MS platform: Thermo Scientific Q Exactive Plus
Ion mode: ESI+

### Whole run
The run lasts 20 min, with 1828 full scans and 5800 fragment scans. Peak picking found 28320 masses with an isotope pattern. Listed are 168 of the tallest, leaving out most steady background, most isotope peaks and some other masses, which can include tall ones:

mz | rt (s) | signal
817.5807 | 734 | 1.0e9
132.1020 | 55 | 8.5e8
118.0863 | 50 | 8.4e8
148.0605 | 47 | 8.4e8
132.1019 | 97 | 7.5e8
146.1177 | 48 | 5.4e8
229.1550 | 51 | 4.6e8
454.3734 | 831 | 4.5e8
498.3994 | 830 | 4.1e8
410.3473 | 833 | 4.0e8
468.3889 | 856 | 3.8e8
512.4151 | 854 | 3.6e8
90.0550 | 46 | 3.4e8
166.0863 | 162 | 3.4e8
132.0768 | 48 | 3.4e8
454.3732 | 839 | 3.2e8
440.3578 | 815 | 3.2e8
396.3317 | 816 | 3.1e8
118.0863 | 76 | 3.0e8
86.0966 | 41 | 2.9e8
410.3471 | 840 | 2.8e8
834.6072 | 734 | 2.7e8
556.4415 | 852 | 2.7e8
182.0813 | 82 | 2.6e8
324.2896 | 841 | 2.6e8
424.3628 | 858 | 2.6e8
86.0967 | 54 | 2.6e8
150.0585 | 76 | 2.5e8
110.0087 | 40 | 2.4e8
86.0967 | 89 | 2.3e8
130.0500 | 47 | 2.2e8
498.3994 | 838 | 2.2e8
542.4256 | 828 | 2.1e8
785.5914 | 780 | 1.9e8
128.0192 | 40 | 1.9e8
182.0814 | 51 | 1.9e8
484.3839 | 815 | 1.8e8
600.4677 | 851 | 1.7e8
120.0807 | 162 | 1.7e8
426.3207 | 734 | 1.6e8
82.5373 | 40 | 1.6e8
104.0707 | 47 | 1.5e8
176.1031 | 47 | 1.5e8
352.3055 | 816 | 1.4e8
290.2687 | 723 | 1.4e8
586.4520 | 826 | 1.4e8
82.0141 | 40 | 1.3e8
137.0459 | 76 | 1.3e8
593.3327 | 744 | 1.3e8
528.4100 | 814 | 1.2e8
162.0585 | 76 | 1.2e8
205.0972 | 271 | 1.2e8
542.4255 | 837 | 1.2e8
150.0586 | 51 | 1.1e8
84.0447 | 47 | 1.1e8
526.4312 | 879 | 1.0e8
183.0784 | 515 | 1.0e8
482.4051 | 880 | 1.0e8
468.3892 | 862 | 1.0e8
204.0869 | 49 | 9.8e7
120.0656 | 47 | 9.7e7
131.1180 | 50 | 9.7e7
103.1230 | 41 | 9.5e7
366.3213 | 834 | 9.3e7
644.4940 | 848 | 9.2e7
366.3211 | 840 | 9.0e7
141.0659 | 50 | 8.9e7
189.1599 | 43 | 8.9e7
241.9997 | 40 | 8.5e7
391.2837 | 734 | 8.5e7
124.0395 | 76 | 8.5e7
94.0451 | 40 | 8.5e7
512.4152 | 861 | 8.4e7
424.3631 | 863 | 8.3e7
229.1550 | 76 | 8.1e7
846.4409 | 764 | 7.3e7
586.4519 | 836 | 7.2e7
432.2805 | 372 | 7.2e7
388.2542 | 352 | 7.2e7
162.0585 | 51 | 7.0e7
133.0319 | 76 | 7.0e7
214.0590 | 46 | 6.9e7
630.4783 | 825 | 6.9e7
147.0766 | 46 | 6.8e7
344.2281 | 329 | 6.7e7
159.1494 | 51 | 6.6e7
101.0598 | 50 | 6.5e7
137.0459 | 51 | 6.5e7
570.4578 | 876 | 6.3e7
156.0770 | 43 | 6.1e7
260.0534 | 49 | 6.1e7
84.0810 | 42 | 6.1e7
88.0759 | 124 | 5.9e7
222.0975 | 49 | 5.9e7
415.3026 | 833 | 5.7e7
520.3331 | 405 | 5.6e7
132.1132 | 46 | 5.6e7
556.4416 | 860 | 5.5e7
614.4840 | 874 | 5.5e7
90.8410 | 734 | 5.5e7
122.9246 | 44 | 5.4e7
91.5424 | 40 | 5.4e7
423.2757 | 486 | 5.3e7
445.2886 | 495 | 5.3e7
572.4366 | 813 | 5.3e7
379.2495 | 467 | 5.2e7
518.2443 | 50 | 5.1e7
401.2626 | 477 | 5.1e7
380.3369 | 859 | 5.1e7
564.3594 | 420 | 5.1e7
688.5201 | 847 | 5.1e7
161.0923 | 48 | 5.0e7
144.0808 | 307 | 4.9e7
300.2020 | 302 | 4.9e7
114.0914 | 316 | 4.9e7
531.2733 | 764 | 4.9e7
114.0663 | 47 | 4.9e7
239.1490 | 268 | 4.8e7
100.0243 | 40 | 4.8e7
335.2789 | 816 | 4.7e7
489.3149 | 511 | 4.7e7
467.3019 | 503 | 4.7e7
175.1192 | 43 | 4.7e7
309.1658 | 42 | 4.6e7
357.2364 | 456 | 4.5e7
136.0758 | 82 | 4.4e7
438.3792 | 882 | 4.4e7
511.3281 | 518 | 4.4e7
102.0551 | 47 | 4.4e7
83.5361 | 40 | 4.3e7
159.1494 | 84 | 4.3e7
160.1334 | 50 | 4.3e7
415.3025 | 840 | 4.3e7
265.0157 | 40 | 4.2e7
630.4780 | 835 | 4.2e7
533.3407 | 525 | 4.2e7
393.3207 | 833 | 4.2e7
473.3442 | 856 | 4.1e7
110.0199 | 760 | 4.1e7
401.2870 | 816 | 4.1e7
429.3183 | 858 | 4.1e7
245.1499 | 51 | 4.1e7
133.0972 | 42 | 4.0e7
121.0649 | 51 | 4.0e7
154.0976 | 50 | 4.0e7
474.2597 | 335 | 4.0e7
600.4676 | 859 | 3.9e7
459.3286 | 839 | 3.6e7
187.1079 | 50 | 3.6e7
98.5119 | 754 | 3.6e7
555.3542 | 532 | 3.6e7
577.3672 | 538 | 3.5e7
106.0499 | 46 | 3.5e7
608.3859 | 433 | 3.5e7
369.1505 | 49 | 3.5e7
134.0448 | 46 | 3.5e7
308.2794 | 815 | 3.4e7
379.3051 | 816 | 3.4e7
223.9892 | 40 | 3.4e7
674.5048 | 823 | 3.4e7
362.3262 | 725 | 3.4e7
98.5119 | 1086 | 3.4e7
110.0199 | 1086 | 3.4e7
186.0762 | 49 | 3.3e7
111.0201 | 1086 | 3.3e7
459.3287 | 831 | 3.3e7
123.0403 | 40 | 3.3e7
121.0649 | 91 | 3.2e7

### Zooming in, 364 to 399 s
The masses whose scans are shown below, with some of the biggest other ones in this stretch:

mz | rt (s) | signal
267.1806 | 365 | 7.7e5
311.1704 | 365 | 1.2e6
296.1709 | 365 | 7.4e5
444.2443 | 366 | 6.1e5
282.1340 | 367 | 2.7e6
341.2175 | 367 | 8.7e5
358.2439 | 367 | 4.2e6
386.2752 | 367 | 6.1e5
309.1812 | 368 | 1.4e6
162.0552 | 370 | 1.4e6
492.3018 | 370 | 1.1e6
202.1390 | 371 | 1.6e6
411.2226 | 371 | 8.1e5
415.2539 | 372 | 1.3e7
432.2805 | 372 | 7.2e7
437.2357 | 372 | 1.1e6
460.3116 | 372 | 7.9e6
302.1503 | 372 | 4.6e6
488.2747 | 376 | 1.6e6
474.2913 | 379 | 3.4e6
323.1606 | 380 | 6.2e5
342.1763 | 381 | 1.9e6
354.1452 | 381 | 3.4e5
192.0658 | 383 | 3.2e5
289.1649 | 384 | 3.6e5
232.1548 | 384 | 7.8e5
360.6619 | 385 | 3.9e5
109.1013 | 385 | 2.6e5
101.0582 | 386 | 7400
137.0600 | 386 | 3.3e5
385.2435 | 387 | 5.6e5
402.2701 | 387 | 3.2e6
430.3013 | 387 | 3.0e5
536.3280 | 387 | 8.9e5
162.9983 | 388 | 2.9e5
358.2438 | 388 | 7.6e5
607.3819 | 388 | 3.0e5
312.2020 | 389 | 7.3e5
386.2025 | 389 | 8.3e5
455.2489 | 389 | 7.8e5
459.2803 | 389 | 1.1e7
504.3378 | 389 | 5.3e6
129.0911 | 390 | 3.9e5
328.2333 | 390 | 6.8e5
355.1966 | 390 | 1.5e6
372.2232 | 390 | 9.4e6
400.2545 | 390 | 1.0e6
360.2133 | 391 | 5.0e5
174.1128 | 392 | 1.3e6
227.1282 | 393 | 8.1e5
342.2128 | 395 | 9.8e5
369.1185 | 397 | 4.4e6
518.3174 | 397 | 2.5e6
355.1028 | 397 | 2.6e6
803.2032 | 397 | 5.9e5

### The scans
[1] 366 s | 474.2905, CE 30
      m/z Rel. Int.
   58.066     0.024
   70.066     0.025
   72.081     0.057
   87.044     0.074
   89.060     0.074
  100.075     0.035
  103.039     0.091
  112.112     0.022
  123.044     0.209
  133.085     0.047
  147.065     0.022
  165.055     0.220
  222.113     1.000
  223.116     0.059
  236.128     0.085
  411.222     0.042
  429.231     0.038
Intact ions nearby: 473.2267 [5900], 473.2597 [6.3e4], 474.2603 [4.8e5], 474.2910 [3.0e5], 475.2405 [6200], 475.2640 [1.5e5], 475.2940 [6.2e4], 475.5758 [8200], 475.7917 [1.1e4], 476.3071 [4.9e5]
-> Composition C20H44NO11+; not identified further. A better scan would help confirm this. Estimated probability 0.94. The spectrum may be mixed.
Assigned peaks: 87.044 C4H7O2+; 89.060 C4H9O2+; 103.039 C4H7O3+; 123.044 C7H7O2+; 165.055 C9H9O3+; 222.113 C12H16NO3+; 236.128 C13H18NO3+; 411.222 C18H35O10+

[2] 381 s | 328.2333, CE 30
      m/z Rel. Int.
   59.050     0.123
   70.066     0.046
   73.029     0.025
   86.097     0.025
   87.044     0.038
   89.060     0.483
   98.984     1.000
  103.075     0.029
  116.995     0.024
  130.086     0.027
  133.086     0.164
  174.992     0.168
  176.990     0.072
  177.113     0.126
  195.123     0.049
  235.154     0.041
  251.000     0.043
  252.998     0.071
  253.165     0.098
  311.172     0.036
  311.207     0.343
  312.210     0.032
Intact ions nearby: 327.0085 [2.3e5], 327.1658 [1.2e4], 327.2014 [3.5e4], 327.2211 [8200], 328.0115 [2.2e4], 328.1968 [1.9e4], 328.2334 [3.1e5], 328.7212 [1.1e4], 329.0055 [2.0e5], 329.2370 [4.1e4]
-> Ion C14H34NO7+, likely [M+NH4]+ of C14H30O7; structure open. Estimated probability 0.86. Class: Organooxygen compounds.
Assigned peaks: 59.050 C3H7O+; 89.060 C4H9O2+; 177.113 C8H17O4+; 195.123 C8H19O5+ (C6H15NO2 lost); 235.154 C11H23O5+; 253.165 C11H25O6+ (C3H9NO lost); 311.207 C14H31O7+ (NH3 lost)
Structure candidates for C14H30O7 [M+NH4]+, most likely first: OCCCOCCOCCOCCOCCOCCCO, p=8%; COCCOCCOCCOCCOCCOCCOC, p=8%; OCCCOCCCOCCOCCOCCOCCO (in silico), p=4%; CC(O)COC(C)COCCOCCOCCOCCO (in silico), p=3%; other, p=77%

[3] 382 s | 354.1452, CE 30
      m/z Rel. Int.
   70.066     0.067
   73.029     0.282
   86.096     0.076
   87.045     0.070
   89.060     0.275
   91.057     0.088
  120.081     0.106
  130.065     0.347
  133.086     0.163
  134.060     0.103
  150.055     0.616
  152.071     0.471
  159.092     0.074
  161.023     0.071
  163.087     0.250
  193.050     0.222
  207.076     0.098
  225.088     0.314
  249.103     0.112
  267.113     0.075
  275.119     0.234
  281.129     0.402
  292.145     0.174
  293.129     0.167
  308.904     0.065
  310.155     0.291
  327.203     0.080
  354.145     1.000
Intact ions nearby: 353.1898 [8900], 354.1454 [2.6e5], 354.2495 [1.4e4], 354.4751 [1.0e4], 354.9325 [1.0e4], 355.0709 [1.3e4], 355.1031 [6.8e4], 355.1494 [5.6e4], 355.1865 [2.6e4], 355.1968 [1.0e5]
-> Ion C19H20N3O4+, likely [M+H]+ of C19H19N3O4; structure open. Estimated probability 0.76.
Assigned peaks: 70.066 C4H8N+; 73.029 C3H5O2+; 86.096 C5H12N+; 87.045 C4H7O2+; 120.081 C8H10N+; 130.065 C9H8N+; 134.060 C8H8NO+; 150.055 C8H8NO2+; 152.071 C8H10NO2+; 159.092 C10H11N2+ (C9H9NO4 lost); 161.023 C9H5O3+ (C10H15N3O lost); 163.087 C9H11N2O+ (C10H9NO3 lost); 193.050 C10H9O4+ (C9H11N3 lost); 207.076 C10H11N2O3+ (C9H9NO lost); 225.088 C10H13N2O4+ (C9H7N lost); 249.103 C16H13N2O+ (C3H7NO3 lost); 267.113 C16H15N2O2+ (C3H5NO2 lost); 275.119 C18H15N2O+ (CH5NO3 lost); 281.129 C17H17N2O2+ (C2H3NO2 lost); 292.145 C18H18N3O+ (CH2O3 lost); 293.129 C18H17N2O2+ (CH3NO2 lost); 310.155 C18H20N3O2+ (CO2 lost); 354.145 C19H20N3O4+ precursor
Structure candidates for C19H19N3O4 [M+H]+, most likely first: Cc1ncc(CO)c(C2NC(C(=O)O)Cc3c2[nH]c2ccccc32)c1O, p=43%; Cc1ncc(CO)c(C=NC(Cc2c[nH]c3ccccc23)C(=O)O)c1O, p=6%; O=C(O)C1=CC(=CC=NC(Cc2c[nH]c3ccccc23)C(=O)O)CCN1, p=6%; other, p=45%

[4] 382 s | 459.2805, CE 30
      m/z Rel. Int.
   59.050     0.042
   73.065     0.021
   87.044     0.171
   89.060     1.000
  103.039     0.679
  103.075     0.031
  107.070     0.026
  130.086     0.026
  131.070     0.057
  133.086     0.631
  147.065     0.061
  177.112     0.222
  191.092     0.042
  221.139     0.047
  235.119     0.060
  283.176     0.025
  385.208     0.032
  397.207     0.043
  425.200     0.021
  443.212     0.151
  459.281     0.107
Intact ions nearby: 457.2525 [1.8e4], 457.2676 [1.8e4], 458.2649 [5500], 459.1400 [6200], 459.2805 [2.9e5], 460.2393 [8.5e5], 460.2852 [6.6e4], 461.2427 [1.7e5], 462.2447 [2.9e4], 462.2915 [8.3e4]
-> Likely decaethylene glycol, OCCOCCOCCOCCOCCOCCOCCOCCOCCOCCO (C20H42O11, [M+H]+). Estimated probability 0.78. Class: Organooxygen compounds.
Assigned peaks: 59.050 C3H7O+; 87.044 C4H7O2+; 89.060 C4H9O2+ (piece *CCOCCO); 103.039 C4H7O3+; 131.070 C6H11O3+; 147.065 C6H11O4+; 177.112 C8H17O4+ (piece *CCOCCOCCOCCO); 191.092 C8H15O5+; 221.139 C10H21O5+ (piece *CCOCCOCCOCCOCCO); 397.207 C17H33O10+; 459.281 C20H43O11+ precursor
Structure candidates for C20H42O11 [M+H]+, most likely first: decaethylene glycol, OCCOCCOCCOCCOCCOCCOCCOCCOCCOCCO, p=78%; other, p=22%

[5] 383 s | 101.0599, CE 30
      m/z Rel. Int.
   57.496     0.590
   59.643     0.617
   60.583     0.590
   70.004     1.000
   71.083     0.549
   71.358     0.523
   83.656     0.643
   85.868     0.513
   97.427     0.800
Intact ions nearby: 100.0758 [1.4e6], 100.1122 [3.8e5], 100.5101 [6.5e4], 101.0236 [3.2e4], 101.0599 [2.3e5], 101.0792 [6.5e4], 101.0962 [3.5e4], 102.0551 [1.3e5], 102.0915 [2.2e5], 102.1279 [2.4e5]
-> Ion formula probably C5H9O2+. Some main peaks are unassigned, so the spectrum may be mixed. The spectrum may be mixed.

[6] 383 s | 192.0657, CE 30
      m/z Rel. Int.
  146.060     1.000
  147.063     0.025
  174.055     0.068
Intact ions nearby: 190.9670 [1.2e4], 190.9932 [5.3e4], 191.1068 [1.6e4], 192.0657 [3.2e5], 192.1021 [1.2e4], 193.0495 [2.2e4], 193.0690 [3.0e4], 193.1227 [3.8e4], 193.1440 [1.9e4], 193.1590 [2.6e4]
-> Likely (2-oxo-2,3-dihydro-1H-indol-3-yl)acetic acid, O=C(O)CC1C(O)=Nc2ccccc21 (C10H9NO3, [M+H]+). Estimated probability 0.77.
Assigned peaks: 146.060 C9H8NO+ (CH2O2 lost); 174.055 C10H8NO2+ (H2O lost)
Structure candidates for C10H9NO3 [M+H]+, most likely first: (2-oxo-2,3-dihydro-1H-indol-3-yl)acetic acid, O=C(O)CC1C(O)=Nc2ccccc21, p=77%; 4-hydroxy-1,2-dihydroquinoline-2-carboxylic acid, O=C(O)C1C=C(O)c2ccccc2N1, p=3%; other, p=20%

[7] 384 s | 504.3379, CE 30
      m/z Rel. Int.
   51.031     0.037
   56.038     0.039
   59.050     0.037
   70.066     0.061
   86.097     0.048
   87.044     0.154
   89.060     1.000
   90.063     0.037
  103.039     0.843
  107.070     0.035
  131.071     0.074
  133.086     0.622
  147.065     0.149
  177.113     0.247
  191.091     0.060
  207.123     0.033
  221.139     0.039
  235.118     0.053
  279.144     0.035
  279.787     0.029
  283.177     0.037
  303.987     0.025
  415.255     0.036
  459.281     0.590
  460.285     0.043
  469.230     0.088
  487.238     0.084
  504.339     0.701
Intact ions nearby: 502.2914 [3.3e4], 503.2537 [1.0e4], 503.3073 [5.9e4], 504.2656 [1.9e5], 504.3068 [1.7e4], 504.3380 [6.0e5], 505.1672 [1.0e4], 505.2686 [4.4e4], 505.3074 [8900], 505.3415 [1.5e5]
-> Ion C22H50NO11+, likely [M+NH4]+ of C22H46O11; structure open. Estimated probability 0.75.
Assigned peaks: 87.044 C4H7O2+; 89.060 C4H9O2+; 103.039 C4H7O3+; 131.071 C6H11O3+; 147.065 C6H11O4+; 177.113 C8H17O4+; 191.091 C8H15O5+; 235.118 C10H19O6+; 459.281 C20H43O11+ (C2H7N lost); 504.339 C22H50NO11+ precursor

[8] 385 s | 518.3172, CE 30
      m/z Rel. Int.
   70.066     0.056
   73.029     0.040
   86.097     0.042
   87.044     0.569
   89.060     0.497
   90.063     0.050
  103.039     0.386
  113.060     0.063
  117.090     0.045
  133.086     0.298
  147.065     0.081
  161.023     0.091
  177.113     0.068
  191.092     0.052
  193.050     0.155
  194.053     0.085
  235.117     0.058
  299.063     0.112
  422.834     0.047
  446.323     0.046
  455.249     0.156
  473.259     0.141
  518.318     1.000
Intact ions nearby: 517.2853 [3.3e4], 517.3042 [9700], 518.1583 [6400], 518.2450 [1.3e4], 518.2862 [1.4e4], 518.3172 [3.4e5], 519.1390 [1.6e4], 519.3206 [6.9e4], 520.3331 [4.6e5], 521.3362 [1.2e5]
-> Ion C22H48NO12+, likely [M+NH4]+ of C22H44O12; structure open. Estimated probability 0.88.
Assigned peaks: 73.029 C3H5O2+; 87.044 C4H7O2+; 89.060 C4H9O2+; 103.039 C4H7O3+; 113.060 C6H9O2+; 117.090 C6H13O2+; 147.065 C6H11O4+; 161.023 C9H5O3+; 177.113 C8H17O4+; 191.092 C8H15O5+; 193.050 C10H9O4+; 235.117 C10H19O6+; 455.249 C20H39O11+; 473.259 C20H41O12+ (C2H7N lost); 518.318 C22H48NO12+ precursor
Structure candidates for C22H44O12 [M+NH4]+, most likely first: CCOC(=O)COCCOCCOCCOCCOCCOCCOCCOCCOCCO (in silico), p=20%; COC(=O)CCOCCOCCOCCOCCOCCOCCOCCOCCOCCO, p=3%; other, p=77%

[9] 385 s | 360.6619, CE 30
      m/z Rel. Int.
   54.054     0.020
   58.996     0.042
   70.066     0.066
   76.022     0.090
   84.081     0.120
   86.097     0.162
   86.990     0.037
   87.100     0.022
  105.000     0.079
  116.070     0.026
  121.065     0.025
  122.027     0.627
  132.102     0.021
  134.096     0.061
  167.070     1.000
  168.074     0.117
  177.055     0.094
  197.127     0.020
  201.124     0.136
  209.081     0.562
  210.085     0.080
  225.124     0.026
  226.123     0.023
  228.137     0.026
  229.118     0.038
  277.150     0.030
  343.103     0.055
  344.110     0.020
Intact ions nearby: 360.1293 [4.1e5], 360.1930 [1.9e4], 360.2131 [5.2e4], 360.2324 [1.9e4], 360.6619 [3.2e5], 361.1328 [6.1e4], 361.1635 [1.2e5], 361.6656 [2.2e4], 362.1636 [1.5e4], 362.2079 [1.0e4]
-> Fragments with one fitting formula: 134.096 C9H12N+, 86.097 C5H12N+, 84.081 C5H10N+, 70.066 C4H8N+. The spectrum may be mixed.

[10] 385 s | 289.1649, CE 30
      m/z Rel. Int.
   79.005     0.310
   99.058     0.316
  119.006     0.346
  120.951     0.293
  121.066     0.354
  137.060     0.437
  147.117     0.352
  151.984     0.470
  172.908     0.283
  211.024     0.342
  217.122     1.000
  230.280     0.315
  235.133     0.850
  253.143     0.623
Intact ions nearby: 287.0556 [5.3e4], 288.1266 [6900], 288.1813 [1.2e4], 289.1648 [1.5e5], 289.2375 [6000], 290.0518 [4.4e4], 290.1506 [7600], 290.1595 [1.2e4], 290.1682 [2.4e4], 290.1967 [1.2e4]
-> Ion formula probably C14H25O6+. Estimated probability 0.74.
Assigned peaks: 121.066 C8H9O+; 137.060 C8H9O2+; 147.117 C11H15+; 217.122 C14H17O2+; 235.133 C14H19O3+ (3 H2O lost); 253.143 C14H21O4+ (2 H2O lost)

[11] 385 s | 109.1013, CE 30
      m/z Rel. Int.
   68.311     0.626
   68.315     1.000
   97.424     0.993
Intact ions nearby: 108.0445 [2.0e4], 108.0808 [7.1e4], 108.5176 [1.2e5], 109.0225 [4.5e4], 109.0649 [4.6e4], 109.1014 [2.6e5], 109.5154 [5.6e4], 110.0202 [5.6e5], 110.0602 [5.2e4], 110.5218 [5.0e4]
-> Ion formula probably C8H13+. Possibly formed in the source. Some main peaks are unassigned, so the spectrum may be mixed. The spectrum may be mixed.

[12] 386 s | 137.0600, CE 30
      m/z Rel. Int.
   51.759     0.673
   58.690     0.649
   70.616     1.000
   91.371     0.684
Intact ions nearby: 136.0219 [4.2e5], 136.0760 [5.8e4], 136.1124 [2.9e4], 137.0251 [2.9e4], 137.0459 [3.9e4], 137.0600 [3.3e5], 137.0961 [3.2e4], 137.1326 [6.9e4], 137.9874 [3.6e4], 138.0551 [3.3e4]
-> Composition C8H9O2+; not identified further. Possibly formed in the source. Some main peaks are unassigned, so the spectrum may be mixed.

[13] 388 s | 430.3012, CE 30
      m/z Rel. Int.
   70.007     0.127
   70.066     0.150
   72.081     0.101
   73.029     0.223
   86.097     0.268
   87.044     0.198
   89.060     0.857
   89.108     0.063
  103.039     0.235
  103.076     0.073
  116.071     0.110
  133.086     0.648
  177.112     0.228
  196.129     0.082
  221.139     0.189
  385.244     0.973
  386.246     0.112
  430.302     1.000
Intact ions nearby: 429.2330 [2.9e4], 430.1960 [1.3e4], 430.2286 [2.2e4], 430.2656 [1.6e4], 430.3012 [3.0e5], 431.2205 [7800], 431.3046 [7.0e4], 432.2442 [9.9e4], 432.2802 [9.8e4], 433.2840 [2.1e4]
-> Ion formula probably C19H44NO9+. The call may need more than this one scan. Estimated probability 0.62.
Assigned peaks: 73.029 C3H5O2+; 87.044 C4H7O2+; 89.060 C4H9O2+; 103.039 C4H7O3+; 103.076 C5H11O2+; 177.112 C8H17O4+; 221.139 C10H21O5+; 385.244 C17H37O9+ (C2H7N lost); 430.302 C19H44NO9+ precursor

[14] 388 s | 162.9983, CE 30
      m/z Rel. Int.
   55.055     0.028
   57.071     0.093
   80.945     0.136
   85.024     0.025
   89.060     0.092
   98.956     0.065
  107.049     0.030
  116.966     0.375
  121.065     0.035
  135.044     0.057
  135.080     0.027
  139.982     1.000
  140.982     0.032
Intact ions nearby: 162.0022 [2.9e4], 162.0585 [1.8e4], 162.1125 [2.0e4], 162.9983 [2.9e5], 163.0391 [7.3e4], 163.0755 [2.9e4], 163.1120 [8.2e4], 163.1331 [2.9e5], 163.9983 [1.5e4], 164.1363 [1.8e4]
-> Likely inorganic or metal-containing ion. Estimated probability 0.80. The spectrum may be mixed.

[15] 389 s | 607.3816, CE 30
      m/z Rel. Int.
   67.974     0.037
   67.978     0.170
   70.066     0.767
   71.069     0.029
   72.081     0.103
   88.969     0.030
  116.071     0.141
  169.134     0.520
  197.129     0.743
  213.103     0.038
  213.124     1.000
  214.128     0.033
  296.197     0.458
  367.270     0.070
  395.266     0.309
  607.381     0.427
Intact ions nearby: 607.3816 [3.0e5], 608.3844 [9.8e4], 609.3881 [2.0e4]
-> Tentatively CC(C)C(NC(=O)C1CCCN1)C(=O)NC(C(=O)NC(C(=O)N1CCCC1C(=O)N1CCCC1C(=O)O)C(C)C)C(C)C or a related isomer (C30H50N6O7, [M+H]+). Estimated probability 0.62. Class: Polypeptides.
Assigned peaks: 70.066 C4H8N+; 72.081 C4H10N+; 116.071 C5H10NO2+; 169.134 C9H17N2O+; 197.129 C10H17N2O2+; 213.124 C10H17N2O3+; 296.197 C15H26N3O3+; 395.266 C20H35N4O4+; 607.381 C30H51N6O7+ precursor

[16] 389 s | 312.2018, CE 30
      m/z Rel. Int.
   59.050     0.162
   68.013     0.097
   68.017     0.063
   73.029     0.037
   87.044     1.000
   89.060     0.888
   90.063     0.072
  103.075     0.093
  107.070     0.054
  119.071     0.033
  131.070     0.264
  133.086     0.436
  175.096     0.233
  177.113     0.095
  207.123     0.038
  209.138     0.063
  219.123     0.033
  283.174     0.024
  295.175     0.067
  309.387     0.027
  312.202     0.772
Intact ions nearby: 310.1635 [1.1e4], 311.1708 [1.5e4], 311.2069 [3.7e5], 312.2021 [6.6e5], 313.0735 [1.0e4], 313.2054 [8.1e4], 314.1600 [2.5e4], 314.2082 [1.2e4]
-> Ion C13H30NO7+, likely [M+NH4]+ of C13H26O7; structure open. Estimated probability 0.79.
Assigned peaks: 59.050 C3H7O+; 87.044 C4H7O2+; 89.060 C4H9O2+; 103.075 C5H11O2+; 107.070 C4H11O3+; 131.070 C6H11O3+; 177.113 C8H17O4+ (C5H13NO3 lost); 209.138 C9H21O5+ (C4H9NO2 lost); 295.175 C13H27O7+ (NH3 lost); 312.202 C13H30NO7+ precursor
Structure candidates for C13H26O7 [M+NH4]+, most likely first: COCCOCCOCCOCCOCCC(=O)OC, p=29%; OCCOCCOCCOCCOCCOCC1CO1, p=4%; COCCOCCOCCOCCOCCOCC=O, p=4%; other, p=63%

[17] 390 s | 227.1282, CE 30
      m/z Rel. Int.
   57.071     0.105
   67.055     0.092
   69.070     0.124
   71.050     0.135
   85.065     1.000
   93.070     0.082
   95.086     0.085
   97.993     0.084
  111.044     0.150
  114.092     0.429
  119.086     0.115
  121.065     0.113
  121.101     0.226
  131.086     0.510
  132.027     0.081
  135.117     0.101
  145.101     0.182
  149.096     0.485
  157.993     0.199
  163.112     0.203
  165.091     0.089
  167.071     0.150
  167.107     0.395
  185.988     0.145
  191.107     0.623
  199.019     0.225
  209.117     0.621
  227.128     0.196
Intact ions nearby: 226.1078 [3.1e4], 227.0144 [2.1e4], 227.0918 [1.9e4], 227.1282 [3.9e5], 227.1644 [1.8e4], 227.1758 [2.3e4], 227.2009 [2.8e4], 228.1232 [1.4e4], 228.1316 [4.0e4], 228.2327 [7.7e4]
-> Ion C12H19O4+, likely [M+H]+ of C12H18O4; structure open. Estimated probability 0.76.
Assigned peaks: 57.071 C4H9+ (C8H10O4 lost); 67.055 C5H7+ (C7H12O4 lost); 69.070 C5H9+ (C7H10O4 lost); 71.050 C4H7O+ (C8H12O3 lost); 85.065 C5H9O+ (C7H10O3 lost); 93.070 C7H9+ (C5H10O4 lost); 95.086 C7H11+ (C5H8O4 lost); 111.044 C6H7O2+ (C6H12O2 lost); 119.086 C9H11+ (C3H8O4 lost); 121.065 C8H9O+ (C4H10O3 lost); 121.101 C9H13+ (C3H6O4 lost); 131.086 C10H11+; 135.117 C10H15+ (C2H4O4 lost); 145.101 C11H13+; 149.096 C10H13O+ (C2H6O3 lost); 163.112 C11H15O+ (CH2O2 + H2O lost); 165.091 C10H13O2+ (C2H6O2 lost); 167.071 C9H11O3+ (C3H8O lost); 167.107 C10H15O2+ (C2H4O2 lost); 191.107 C12H15O2+ (2 H2O lost); 209.117 C12H17O3+ (H2O lost); 227.128 C12H19O4+ precursor
Structure candidates for C12H18O4 [M+H]+, most likely first: 12-hydroxyjasmonic acid, O=C(O)CC1CCC(=O)C1CC=CCCO, p=7%; 5-[2-(5-acetyloxolan-2-yl)ethyl]oxolan-2-one, CC(=O)C1CCC(CCC2CCC(=O)O2)O1, p=5%; other, p=88%

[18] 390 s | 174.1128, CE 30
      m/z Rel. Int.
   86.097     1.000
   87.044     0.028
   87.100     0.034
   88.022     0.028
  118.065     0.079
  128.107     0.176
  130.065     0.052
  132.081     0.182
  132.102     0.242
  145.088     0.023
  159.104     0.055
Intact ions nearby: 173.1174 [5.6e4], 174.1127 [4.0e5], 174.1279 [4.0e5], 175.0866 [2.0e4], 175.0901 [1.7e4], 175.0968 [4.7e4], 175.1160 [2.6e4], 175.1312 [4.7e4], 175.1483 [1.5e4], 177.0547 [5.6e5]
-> Tentatively N-acetyl-l-leucine, CC(=O)NC(CC(C)C)C(=O)O or a related isomer (C8H15NO3, [M+H]+). Estimated probability 0.61. Class: Carboxylic acids and derivatives. The spectrum may be mixed.
Assigned peaks: 86.097 C5H12N+ (C3H4O3 lost); 128.107 C7H14NO+ (CH2O2 lost); 132.102 C6H14NO2+ (C2H2O lost)

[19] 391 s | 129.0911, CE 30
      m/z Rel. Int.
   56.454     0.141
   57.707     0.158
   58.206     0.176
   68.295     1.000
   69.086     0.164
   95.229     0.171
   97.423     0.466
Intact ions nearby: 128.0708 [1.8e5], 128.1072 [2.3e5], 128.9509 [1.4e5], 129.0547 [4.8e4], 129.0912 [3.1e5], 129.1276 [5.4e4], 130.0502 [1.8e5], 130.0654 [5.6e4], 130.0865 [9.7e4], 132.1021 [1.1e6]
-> Ion formula probably C7H13O2+. A better scan would help confirm this. Some main peaks are unassigned, so the spectrum may be mixed. The spectrum may be mixed.

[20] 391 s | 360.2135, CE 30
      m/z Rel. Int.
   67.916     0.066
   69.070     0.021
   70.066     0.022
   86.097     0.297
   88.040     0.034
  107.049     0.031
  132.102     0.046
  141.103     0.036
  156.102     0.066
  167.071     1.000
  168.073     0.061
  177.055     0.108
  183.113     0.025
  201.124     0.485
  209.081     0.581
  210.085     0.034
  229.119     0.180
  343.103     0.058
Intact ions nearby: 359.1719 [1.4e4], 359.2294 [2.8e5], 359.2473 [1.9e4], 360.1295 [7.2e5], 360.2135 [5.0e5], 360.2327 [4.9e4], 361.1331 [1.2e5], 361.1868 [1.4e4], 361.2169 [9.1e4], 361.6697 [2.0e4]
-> Ion C16H30N3O6+, likely [M+H]+ of C16H29N3O6; structure open. A better scan would help confirm this. Estimated probability 0.81. The spectrum may be mixed.
Assigned peaks: 86.097 C5H12N+; 132.102 C6H14NO2+; 156.102 C8H14NO2+; 167.071 C9H11O3+ (C7H19N3O3 lost); 177.055 C10H9O3+; 201.124 C9H17N2O3+ (C7H13NO3 lost); 229.119 C10H17N2O4+ (C6H13NO2 lost)

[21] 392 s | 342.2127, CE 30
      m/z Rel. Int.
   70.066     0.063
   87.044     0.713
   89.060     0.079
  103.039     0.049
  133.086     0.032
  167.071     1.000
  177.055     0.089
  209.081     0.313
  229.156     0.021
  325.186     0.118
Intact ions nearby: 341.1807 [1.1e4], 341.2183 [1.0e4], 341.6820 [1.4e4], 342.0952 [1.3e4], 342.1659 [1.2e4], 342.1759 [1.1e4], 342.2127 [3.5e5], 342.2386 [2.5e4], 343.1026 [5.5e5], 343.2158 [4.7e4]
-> Ion formula probably C14H32NO8+. Estimated probability 0.53.
Assigned peaks: 87.044 C4H7O2+; 89.060 C4H9O2+; 103.039 C4H7O3+; 167.071 C9H11O3+; 177.055 C10H9O3+; 325.186 C14H29O8+ (NH3 lost)

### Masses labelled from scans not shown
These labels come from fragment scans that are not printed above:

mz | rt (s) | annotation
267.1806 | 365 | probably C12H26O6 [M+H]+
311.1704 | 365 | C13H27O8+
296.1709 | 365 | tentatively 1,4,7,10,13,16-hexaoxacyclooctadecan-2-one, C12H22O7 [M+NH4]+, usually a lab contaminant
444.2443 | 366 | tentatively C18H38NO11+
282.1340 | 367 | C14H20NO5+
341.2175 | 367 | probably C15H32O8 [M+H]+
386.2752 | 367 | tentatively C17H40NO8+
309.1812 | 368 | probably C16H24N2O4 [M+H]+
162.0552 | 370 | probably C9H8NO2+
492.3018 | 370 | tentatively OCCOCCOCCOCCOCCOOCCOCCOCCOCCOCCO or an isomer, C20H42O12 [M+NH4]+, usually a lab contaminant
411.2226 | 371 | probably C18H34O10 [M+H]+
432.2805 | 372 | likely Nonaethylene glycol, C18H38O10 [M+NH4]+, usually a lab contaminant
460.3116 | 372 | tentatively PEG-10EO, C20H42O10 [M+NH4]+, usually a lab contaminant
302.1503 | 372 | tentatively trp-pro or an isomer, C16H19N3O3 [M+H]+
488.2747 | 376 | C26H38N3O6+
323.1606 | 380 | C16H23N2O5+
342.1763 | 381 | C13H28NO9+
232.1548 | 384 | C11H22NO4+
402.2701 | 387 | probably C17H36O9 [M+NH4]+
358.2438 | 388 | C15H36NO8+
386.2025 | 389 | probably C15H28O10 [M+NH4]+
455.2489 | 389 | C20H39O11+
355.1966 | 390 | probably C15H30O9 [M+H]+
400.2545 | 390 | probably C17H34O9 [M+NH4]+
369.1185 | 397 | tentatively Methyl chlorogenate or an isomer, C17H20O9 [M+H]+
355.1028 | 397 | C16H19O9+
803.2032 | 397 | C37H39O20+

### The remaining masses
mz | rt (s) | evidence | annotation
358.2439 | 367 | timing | probably [M+NH4]+ of the molecule that gives 341.2175 (C15H32O8)
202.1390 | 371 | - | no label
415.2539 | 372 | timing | probably [M+H]+ of the molecule that gives 432.2805 (likely Nonaethylene glycol), usually a lab contaminant
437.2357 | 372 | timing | probably [M+Na]+ of the molecule that gives 432.2805 (likely Nonaethylene glycol), usually a lab contaminant
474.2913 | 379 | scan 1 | probably C20H44NO11+ (the spectrum may be mixed), in a PEG-type series, so probably a contaminant
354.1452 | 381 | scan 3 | probably C19H19N3O4 [M+H]+
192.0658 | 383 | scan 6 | likely (2-oxo-2,3-dihydro-1H-indol-3-yl)acetic acid, C10H9NO3 [M+H]+
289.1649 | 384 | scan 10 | tentatively C14H25O6+
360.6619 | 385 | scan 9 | no label
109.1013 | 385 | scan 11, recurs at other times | tentatively C8H13+ (the spectrum may be mixed) (perhaps background, or a peak's tail)
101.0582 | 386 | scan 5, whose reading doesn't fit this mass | no label
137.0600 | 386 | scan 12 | probably C8H9O2+ (the spectrum may be mixed)
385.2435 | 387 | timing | probably [M+H]+ of the molecule that gives 402.2701 (C17H36O9)
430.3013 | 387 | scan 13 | tentatively C19H44NO9+
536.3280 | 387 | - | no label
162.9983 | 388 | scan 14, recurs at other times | probably an inorganic or metal-containing ion (perhaps background, or a peak's tail)
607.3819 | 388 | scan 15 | tentatively CC(C)C(NC(=O)C1CCCN1)C(=O)NC(C(=O)NC(C(=O)N1CCCC1C(=O)N1CCCC1C(=O)O)C(C)C)C(C)C or an isomer, C30H50N6O7 [M+H]+
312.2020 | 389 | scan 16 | probably C13H26O7 [M+NH4]+
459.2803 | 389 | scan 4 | likely decaethylene glycol, C20H42O11 [M+H]+, usually a lab contaminant
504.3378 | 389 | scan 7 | probably C22H46O11 [M+NH4]+, in a PEG-type series, so probably a contaminant
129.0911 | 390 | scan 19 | tentatively C7H13O2+ (the spectrum may be mixed)
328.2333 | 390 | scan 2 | probably C14H30O7 [M+NH4]+
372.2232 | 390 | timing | probably [M+NH4]+ of the molecule that gives 355.1966 (C15H30O9)
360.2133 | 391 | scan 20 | probably C16H29N3O6 [M+H]+ (the spectrum may be mixed)
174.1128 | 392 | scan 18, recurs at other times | tentatively N-acetyl-l-leucine or an isomer, C8H15NO3 [M+H]+ (the spectrum may be mixed) (perhaps background, or a peak's tail)
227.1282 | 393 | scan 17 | probably C12H18O4 [M+H]+
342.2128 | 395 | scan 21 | tentatively C14H32NO8+
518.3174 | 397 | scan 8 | probably C22H44O12 [M+NH4]+, in a PEG-type series, so probably a contaminant

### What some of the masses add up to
- At 367 s, 2 masses probably come from one molecule, C15H32O8: 341.2175 [M+H]+ and 358.2439 [M+NH4]+.
- At 372 s, 3 masses probably come from one molecule, likely Nonaethylene glycol (C18H38O10), usually a lab contaminant: 432.2805 [M+NH4]+, 415.2539 [M+H]+ and 437.2357 [M+Na]+.
- At 387 s, 2 masses probably come from one molecule, C17H36O9: 402.2701 [M+NH4]+ and 385.2435 [M+H]+.
- At 390 s, 2 masses probably come from one molecule, C15H30O9: 355.1966 [M+H]+ and 372.2232 [M+NH4]+.